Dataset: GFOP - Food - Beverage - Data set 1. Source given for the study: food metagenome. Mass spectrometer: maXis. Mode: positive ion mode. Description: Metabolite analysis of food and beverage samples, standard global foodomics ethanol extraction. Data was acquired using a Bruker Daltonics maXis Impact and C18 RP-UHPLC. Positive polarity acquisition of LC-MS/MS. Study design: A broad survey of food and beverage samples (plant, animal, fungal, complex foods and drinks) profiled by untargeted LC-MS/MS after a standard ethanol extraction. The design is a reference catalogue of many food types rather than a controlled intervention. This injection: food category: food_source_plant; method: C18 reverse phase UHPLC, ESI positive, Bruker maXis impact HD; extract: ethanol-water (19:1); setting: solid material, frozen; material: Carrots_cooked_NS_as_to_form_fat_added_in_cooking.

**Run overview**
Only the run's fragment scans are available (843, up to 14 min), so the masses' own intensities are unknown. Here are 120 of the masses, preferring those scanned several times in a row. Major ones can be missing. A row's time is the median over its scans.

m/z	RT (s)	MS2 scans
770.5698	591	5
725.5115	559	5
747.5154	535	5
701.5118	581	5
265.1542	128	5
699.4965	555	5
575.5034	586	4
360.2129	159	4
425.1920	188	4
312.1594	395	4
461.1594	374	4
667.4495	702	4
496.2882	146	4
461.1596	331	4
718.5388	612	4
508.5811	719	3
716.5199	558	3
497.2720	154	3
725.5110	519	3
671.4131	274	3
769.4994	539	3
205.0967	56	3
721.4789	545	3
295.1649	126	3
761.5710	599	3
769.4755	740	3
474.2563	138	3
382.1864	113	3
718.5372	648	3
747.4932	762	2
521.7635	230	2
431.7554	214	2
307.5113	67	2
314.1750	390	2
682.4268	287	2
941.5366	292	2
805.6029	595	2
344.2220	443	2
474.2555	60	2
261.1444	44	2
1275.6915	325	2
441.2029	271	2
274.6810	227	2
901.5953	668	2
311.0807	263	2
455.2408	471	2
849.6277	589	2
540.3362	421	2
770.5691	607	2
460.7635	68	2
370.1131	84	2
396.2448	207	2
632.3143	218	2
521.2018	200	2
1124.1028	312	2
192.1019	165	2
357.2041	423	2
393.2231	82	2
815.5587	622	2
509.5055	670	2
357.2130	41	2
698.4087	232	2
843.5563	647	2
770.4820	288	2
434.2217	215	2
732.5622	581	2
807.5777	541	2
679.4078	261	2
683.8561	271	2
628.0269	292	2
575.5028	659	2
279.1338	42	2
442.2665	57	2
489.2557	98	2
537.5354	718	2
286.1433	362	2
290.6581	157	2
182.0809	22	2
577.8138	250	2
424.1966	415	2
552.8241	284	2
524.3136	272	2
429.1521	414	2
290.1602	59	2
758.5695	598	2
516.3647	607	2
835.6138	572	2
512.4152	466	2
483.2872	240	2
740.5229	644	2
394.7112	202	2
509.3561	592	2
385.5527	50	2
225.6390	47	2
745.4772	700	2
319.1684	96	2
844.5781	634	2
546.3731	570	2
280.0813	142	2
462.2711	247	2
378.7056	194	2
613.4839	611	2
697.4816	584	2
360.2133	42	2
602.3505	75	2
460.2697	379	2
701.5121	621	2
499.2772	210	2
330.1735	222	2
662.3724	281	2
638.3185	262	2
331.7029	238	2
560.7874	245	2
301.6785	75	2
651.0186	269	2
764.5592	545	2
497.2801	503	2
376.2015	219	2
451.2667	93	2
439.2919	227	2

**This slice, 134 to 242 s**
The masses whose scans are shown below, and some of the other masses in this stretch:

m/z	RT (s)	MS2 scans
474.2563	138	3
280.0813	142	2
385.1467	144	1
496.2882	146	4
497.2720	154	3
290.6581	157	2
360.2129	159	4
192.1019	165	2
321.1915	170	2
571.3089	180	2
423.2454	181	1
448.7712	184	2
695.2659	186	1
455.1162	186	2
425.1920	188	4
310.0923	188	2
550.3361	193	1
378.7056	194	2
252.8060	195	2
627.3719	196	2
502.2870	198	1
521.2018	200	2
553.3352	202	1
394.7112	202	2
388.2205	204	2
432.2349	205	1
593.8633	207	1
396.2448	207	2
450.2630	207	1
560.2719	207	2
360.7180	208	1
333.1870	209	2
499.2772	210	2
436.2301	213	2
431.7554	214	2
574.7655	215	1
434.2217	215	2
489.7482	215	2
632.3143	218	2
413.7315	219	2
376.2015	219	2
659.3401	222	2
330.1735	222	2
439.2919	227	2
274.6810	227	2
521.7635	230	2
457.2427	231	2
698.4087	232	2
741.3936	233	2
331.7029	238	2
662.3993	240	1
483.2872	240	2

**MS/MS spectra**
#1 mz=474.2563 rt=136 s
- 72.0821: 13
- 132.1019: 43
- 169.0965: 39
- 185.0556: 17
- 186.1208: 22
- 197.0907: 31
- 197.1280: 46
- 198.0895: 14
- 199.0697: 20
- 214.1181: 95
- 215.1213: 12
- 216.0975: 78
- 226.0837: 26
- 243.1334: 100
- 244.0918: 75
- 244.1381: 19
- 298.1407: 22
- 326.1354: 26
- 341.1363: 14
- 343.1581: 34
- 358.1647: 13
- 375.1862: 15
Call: Ion C20H36N5O8+, likely [M+H]+ of C20H35N5O8; structure open.
Possible structures for C20H35N5O8 [M+H]+ (probability): 0.11 CC(C)CC(NC(=O)C(CCC(=O)O)NC(=O)C(CC(N)=O)NC(=O)C(N)C(C)C)C(=O)O (in silico); 0.04 CCC(C)C(NC(=O)C(CCC(=O)O)NC(=O)C(CC(N)=O)NC(=O)C(N)C(C)C)C(=O)O (in silico); 0.85 none of these

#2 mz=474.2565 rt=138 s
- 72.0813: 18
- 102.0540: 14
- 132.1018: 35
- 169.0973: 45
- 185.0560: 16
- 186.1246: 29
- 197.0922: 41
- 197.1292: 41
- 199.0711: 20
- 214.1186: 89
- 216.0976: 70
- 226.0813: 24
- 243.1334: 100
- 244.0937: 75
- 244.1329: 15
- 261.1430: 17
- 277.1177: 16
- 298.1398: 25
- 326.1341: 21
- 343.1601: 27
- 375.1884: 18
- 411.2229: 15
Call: Peaks explained: 243.1334 C11H19N2O4+, 216.0976 C8H14N3O4+, 214.1186 C9H16N3O3+, 169.0973 C8H13N2O2+. Ion C20H36N5O8+, likely [M+H]+ of C20H35N5O8; structure open.
Possible structures for C20H35N5O8 [M+H]+ (probability): 0.11 CC(C)CC(NC(=O)C(CCC(=O)O)NC(=O)C(CC(N)=O)NC(=O)C(N)C(C)C)C(=O)O (in silico); 0.04 CCC(C)C(NC(=O)C(CCC(=O)O)NC(=O)C(CC(N)=O)NC(=O)C(N)C(C)C)C(=O)O (in silico); 0.85 none of these

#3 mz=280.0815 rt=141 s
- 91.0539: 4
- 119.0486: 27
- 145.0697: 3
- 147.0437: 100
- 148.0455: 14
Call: Assigned ions: 147.0437 C9H7O2+, 119.0486 C8H7O+. Composition C13H14NO6+; not identified further.

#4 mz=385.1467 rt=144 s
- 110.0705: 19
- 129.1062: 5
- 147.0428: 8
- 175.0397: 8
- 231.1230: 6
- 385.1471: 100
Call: Ion formula probably C16H26NaO9+. Another ion of the same compound would help confirm this.

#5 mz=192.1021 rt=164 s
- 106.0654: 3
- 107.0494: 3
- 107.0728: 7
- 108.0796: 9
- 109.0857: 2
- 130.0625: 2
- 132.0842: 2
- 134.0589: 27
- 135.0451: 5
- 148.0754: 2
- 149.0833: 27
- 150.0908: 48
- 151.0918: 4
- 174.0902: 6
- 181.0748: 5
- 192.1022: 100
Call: Composition C11H14NO2+; not identified further.

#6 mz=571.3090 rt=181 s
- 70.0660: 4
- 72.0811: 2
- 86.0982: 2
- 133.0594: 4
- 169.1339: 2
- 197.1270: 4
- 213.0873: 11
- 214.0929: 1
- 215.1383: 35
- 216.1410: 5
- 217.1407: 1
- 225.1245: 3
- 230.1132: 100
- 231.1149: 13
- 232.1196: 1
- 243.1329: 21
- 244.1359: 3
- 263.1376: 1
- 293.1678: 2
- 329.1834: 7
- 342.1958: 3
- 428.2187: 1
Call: Assigned product ions: 243.1329 C11H19N2O4+, 230.1132 C9H16N3O4+, 215.1383 C10H19N2O3+. Ion C25H43N6O9+, likely [M+H]+ of C25H42N6O9; structure open.
Possible structures for C25H42N6O9 [M+H]+ (probability): 0.49 CCC(C)C(NC(=O)C(N)CCC(=O)O)C(=O)NC(C(=O)N1CCCC1C(=O)NC(CC(N)=O)C(=O)O)C(C)C; 0.51 none of these

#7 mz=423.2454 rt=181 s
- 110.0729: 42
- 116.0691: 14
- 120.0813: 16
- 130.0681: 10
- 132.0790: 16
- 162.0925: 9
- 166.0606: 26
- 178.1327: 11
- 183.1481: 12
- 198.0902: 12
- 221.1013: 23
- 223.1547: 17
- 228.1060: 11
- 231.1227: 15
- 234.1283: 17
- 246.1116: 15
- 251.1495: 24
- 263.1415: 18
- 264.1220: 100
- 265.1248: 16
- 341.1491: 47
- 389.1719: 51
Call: Fragments with one fitting formula: 120.0813 C8H10N+. Often a marker: 120.0813 (phenylalanine immonium); isomers are possible.

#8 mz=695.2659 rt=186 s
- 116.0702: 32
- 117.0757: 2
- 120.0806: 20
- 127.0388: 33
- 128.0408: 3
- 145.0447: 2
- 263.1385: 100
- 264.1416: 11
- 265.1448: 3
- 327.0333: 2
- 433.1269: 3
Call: Fragments with one fitting formula: 120.0806 C8H10N+, 116.0702 C5H10NO2+. Often a marker: 120.0806 (phenylalanine immonium); isomers are possible.

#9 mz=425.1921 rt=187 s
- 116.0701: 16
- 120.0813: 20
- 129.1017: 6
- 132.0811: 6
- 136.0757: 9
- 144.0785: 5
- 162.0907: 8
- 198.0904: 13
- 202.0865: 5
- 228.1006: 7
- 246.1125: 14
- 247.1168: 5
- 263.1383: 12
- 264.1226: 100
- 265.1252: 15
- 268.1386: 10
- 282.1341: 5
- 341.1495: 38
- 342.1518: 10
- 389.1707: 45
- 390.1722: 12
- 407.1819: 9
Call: Ion C20H29N2O8+, likely [M+H]+ of C20H28N2O8; structure open.
Possible structures for C20H28N2O8 [M+H]+ (probability): 0.19 O=C(CNC(Cc1ccccc1)C(=O)N1CCCC1C(=O)O)C(O)C(O)C(O)CO (in silico); 0.04 O=C(O)C1CCCN1C(=O)C(Cc1ccccc1)NCC1(O)OC(CO)C(O)C1O (in silico); 0.77 none of these

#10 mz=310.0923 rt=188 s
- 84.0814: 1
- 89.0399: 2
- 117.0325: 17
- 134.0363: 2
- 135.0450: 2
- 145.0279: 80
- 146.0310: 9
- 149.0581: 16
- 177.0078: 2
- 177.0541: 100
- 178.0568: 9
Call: Assigned product ions: 177.0541 C10H9O3+, 145.0279 C9H5O2+. Composition C14H16NO7+; not identified further.

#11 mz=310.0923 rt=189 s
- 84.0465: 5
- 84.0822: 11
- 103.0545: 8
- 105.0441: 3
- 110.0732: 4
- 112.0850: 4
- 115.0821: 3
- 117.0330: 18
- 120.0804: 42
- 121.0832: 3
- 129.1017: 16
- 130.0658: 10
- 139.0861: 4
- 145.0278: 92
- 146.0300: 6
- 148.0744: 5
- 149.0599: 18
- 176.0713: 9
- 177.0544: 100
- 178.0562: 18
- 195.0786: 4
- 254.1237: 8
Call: Assigned ions: 177.0544 C10H9O3+, 149.0599 C9H9O2+, 145.0278 C9H5O2+, 130.0658 C9H8N+, 120.0804 C8H10N+, 117.0330 C8H5O+. [M+H]+ of C14H15NO7; best candidate, uncertain: Feruloylaspartic acid, COc1cc(C=CC(=O)NC(CC(=O)O)C(=O)O)ccc1O.
Possible structures for C14H15NO7 [M+H]+ (probability): 0.63 Feruloylaspartic acid, COc1cc(C=CC(=O)NC(CC(=O)O)C(=O)O)ccc1O; 0.07 COc1cc(C=CC(=O)OCC=CCO[N+](=O)[O-])ccc1O; 0.30 none of these

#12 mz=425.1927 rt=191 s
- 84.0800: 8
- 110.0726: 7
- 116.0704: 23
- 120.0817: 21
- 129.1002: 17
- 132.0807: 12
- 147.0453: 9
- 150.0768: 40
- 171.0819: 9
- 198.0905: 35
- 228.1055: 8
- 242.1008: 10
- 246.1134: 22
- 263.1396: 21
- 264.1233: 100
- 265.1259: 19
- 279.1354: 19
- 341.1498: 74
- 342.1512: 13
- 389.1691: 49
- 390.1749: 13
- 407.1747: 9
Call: Assigned ions: 389.1691 C20H25N2O6+, 341.1498 C19H21N2O4+, 264.1233 C14H18NO4+, 198.0905 C13H12NO+, 150.0768 C5H12NO4+, 116.0704 C5H10NO2+. Ion C20H29N2O8+, likely [M+H]+ of C20H28N2O8; structure open.
Possible structures for C20H28N2O8 [M+H]+ (probability): 0.19 O=C(CNC(Cc1ccccc1)C(=O)N1CCCC1C(=O)O)C(O)C(O)C(O)CO (in silico); 0.04 O=C(O)C1CCCN1C(=O)C(Cc1ccccc1)NCC1(O)OC(CO)C(O)C1O (in silico); 0.77 none of these

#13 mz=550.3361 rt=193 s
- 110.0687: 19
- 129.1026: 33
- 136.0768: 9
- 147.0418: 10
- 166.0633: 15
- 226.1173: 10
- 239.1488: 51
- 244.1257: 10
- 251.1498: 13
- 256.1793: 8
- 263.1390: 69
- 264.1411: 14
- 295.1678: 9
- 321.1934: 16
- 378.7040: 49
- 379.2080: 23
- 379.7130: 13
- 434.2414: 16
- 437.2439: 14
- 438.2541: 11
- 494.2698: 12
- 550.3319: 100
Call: Ion C26H44N7O6+, likely [M+H]+ of C26H43N7O6; structure open. This scan alone may not settle the call.
Possible structures for C26H43N7O6 [M+H]+ (probability): 0.21 CC(C)CC(NC(=O)C(Cc1ccc(O)cc1)NC(=O)C(CCCN=C(N)N)NC(=O)C(N)C(C)C)C(=O)O; 0.07 CCC(C)C(NC(=O)C(Cc1ccc(O)cc1)NC(=O)C(CCCNC(=N)N)NC(=O)C(N)C(C)C)C(=O)O (in silico); 0.72 none of these

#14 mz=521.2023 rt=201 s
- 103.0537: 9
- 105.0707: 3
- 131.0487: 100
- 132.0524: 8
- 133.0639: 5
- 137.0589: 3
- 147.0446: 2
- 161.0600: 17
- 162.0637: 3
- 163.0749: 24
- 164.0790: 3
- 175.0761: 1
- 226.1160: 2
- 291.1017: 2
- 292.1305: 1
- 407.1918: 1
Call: Composition C26H33O11+; not identified further.

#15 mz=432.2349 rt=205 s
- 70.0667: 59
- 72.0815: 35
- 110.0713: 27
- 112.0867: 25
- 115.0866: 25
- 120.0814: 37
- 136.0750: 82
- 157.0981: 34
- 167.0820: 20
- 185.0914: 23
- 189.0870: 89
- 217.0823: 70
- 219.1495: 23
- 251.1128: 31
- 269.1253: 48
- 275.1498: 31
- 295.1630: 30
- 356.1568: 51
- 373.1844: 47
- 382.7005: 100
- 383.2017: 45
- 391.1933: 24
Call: Fragments with one fitting formula: 120.0814 C8H10N+, 115.0866 C5H11N2O+, 72.0815 C4H10N+. Often a marker: 120.0814 (phenylalanine immonium); isomers are possible.

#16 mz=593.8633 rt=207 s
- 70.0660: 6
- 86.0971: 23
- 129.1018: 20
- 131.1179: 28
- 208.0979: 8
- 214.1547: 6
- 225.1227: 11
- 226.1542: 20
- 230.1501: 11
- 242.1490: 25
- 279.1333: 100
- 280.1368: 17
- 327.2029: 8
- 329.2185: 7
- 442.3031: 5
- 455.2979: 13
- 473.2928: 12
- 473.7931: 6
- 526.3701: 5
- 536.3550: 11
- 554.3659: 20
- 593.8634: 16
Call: Fragments with one fitting formula: 131.1179 C6H15N2O+, 86.0971 C5H12N+. Often a marker: 86.0971 (leucine or isoleucine immonium); isomers are possible.

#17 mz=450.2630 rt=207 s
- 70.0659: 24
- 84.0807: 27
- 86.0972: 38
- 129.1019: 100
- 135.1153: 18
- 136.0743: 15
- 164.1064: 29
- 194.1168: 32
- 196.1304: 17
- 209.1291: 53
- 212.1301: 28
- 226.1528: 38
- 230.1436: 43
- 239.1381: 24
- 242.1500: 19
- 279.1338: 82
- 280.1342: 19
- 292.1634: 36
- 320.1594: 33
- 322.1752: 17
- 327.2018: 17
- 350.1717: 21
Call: Fragments with one fitting formula: 86.0972 C5H12N+, 84.0807 C5H10N+, 70.0659 C4H8N+. Often a marker: 86.0972 (leucine or isoleucine immonium), 84.0807 (lysine or pipecolate immonium), 70.0659 (proline immonium); isomers are possible.

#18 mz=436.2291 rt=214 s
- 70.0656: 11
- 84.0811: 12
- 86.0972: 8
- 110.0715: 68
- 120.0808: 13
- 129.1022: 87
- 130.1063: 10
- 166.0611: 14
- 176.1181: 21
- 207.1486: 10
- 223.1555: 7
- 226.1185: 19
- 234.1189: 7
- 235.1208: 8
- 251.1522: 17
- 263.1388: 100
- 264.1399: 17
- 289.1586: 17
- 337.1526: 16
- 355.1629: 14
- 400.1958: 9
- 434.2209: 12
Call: Fragments with one fitting formula: 129.1022 C6H13N2O+, 120.0808 C8H10N+, 86.0972 C5H12N+, 84.0811 C5H10N+, 70.0656 C4H8N+.

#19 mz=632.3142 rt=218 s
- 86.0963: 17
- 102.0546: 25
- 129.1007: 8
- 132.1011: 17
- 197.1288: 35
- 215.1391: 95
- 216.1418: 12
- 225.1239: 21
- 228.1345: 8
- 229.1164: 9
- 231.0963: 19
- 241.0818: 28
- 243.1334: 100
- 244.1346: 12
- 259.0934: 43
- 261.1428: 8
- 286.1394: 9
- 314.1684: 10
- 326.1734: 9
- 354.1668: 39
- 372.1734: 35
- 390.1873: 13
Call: Ion C27H46N5O12+, likely [M+H]+ of C27H45N5O12; structure open.

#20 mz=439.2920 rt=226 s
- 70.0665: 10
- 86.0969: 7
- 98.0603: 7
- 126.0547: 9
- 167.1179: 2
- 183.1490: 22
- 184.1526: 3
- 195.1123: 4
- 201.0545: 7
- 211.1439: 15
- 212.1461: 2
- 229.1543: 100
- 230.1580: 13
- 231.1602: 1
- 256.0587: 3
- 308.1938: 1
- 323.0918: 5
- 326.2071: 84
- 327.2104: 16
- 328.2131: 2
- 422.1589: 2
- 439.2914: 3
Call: Ion C22H39N4O5+, likely [M+H]+ of C22H38N4O5; structure open.
Possible structures for C22H38N4O5 [M+H]+ (probability): 0.13 CC(C)CC(N)C(=O)N1CCCC1C(=O)N1CCCC1C(=O)NC(CC(C)C)C(=O)O; 0.06 CCC(C)C(N)C(=O)N1CCCC1C(=O)N1CCCC1C(=O)NC(CC(C)C)C(=O)O (in silico); 0.05 CCC(C)C(N)C(=O)N1CCCC1C(=O)N1CCCC1C(=O)NC(C(=O)O)C(C)CC (in silico); 0.04 CCC(C)C(NC(=O)C1CCCN1C(=O)C1CCCN1C(=O)C(N)CC(C)C)C(=O)O (in silico); 0.72 none of these

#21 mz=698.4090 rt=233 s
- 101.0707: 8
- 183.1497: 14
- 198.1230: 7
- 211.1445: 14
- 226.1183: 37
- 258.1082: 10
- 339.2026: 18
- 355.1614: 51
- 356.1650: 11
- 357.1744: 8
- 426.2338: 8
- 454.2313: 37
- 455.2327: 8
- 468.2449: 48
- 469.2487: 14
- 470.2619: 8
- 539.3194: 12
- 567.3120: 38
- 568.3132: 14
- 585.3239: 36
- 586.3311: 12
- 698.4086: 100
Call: Fragment formulas: 468.2449 C21H34N5O7+, 355.1614 C15H23N4O6+. Ion C32H56N7O10+, likely [M+H]+ of C32H55N7O10; structure open.

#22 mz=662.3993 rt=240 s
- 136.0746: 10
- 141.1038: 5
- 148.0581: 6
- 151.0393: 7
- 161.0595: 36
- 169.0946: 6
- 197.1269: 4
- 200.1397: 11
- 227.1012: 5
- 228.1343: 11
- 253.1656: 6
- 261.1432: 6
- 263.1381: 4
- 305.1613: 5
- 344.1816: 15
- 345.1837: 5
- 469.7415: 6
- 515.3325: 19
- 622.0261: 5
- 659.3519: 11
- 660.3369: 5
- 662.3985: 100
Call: Candidate ion formulas, none certain: C33H57N3NaO9+ 0.08.

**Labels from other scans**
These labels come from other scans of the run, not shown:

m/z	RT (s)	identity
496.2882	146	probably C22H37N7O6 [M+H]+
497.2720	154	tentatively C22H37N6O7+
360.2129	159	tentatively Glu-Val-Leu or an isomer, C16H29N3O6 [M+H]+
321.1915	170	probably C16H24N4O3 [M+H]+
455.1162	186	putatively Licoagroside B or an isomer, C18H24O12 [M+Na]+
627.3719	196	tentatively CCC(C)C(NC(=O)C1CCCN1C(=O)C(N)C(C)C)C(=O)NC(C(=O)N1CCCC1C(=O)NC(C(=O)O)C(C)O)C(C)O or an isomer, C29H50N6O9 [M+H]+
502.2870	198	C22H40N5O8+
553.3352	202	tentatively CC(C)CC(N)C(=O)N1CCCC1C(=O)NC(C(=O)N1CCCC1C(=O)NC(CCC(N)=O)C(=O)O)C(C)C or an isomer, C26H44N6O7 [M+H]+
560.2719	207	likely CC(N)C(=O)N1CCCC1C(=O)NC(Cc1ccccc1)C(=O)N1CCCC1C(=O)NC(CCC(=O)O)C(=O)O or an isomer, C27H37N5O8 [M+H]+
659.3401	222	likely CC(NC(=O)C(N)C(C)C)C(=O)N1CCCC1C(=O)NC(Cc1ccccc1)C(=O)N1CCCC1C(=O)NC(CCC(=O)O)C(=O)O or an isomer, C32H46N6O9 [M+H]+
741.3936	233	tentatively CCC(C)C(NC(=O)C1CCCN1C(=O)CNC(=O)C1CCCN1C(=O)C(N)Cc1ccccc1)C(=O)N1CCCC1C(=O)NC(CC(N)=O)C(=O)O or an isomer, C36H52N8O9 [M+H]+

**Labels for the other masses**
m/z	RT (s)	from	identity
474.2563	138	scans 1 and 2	probably C20H35N5O8 [M+H]+
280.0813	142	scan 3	C13H14NO6+
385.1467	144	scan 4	tentatively C16H26NaO9+
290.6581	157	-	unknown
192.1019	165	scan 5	C11H14NO2+
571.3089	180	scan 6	probably C25H42N6O9 [M+H]+
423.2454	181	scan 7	unknown
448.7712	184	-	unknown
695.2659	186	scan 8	unknown
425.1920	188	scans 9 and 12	probably C20H28N2O8 [M+H]+
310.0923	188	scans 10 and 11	tentatively Feruloylaspartic acid, C14H15NO7 [M+H]+
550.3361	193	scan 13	probably C26H43N7O6 [M+H]+
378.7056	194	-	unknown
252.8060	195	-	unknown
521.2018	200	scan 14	C26H33O11+
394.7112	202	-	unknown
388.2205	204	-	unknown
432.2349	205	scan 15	unknown
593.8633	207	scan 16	unknown
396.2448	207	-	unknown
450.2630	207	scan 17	unknown
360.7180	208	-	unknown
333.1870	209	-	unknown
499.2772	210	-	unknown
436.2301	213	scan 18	unknown
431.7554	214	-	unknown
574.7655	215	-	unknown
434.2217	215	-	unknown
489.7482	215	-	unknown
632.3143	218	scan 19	probably C27H45N5O12 [M+H]+
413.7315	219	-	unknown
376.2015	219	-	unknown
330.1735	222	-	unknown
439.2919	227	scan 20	probably C22H38N4O5 [M+H]+
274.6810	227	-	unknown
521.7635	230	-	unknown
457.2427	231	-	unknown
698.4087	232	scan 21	probably C32H55N7O10 [M+H]+
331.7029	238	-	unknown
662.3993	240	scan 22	unknown
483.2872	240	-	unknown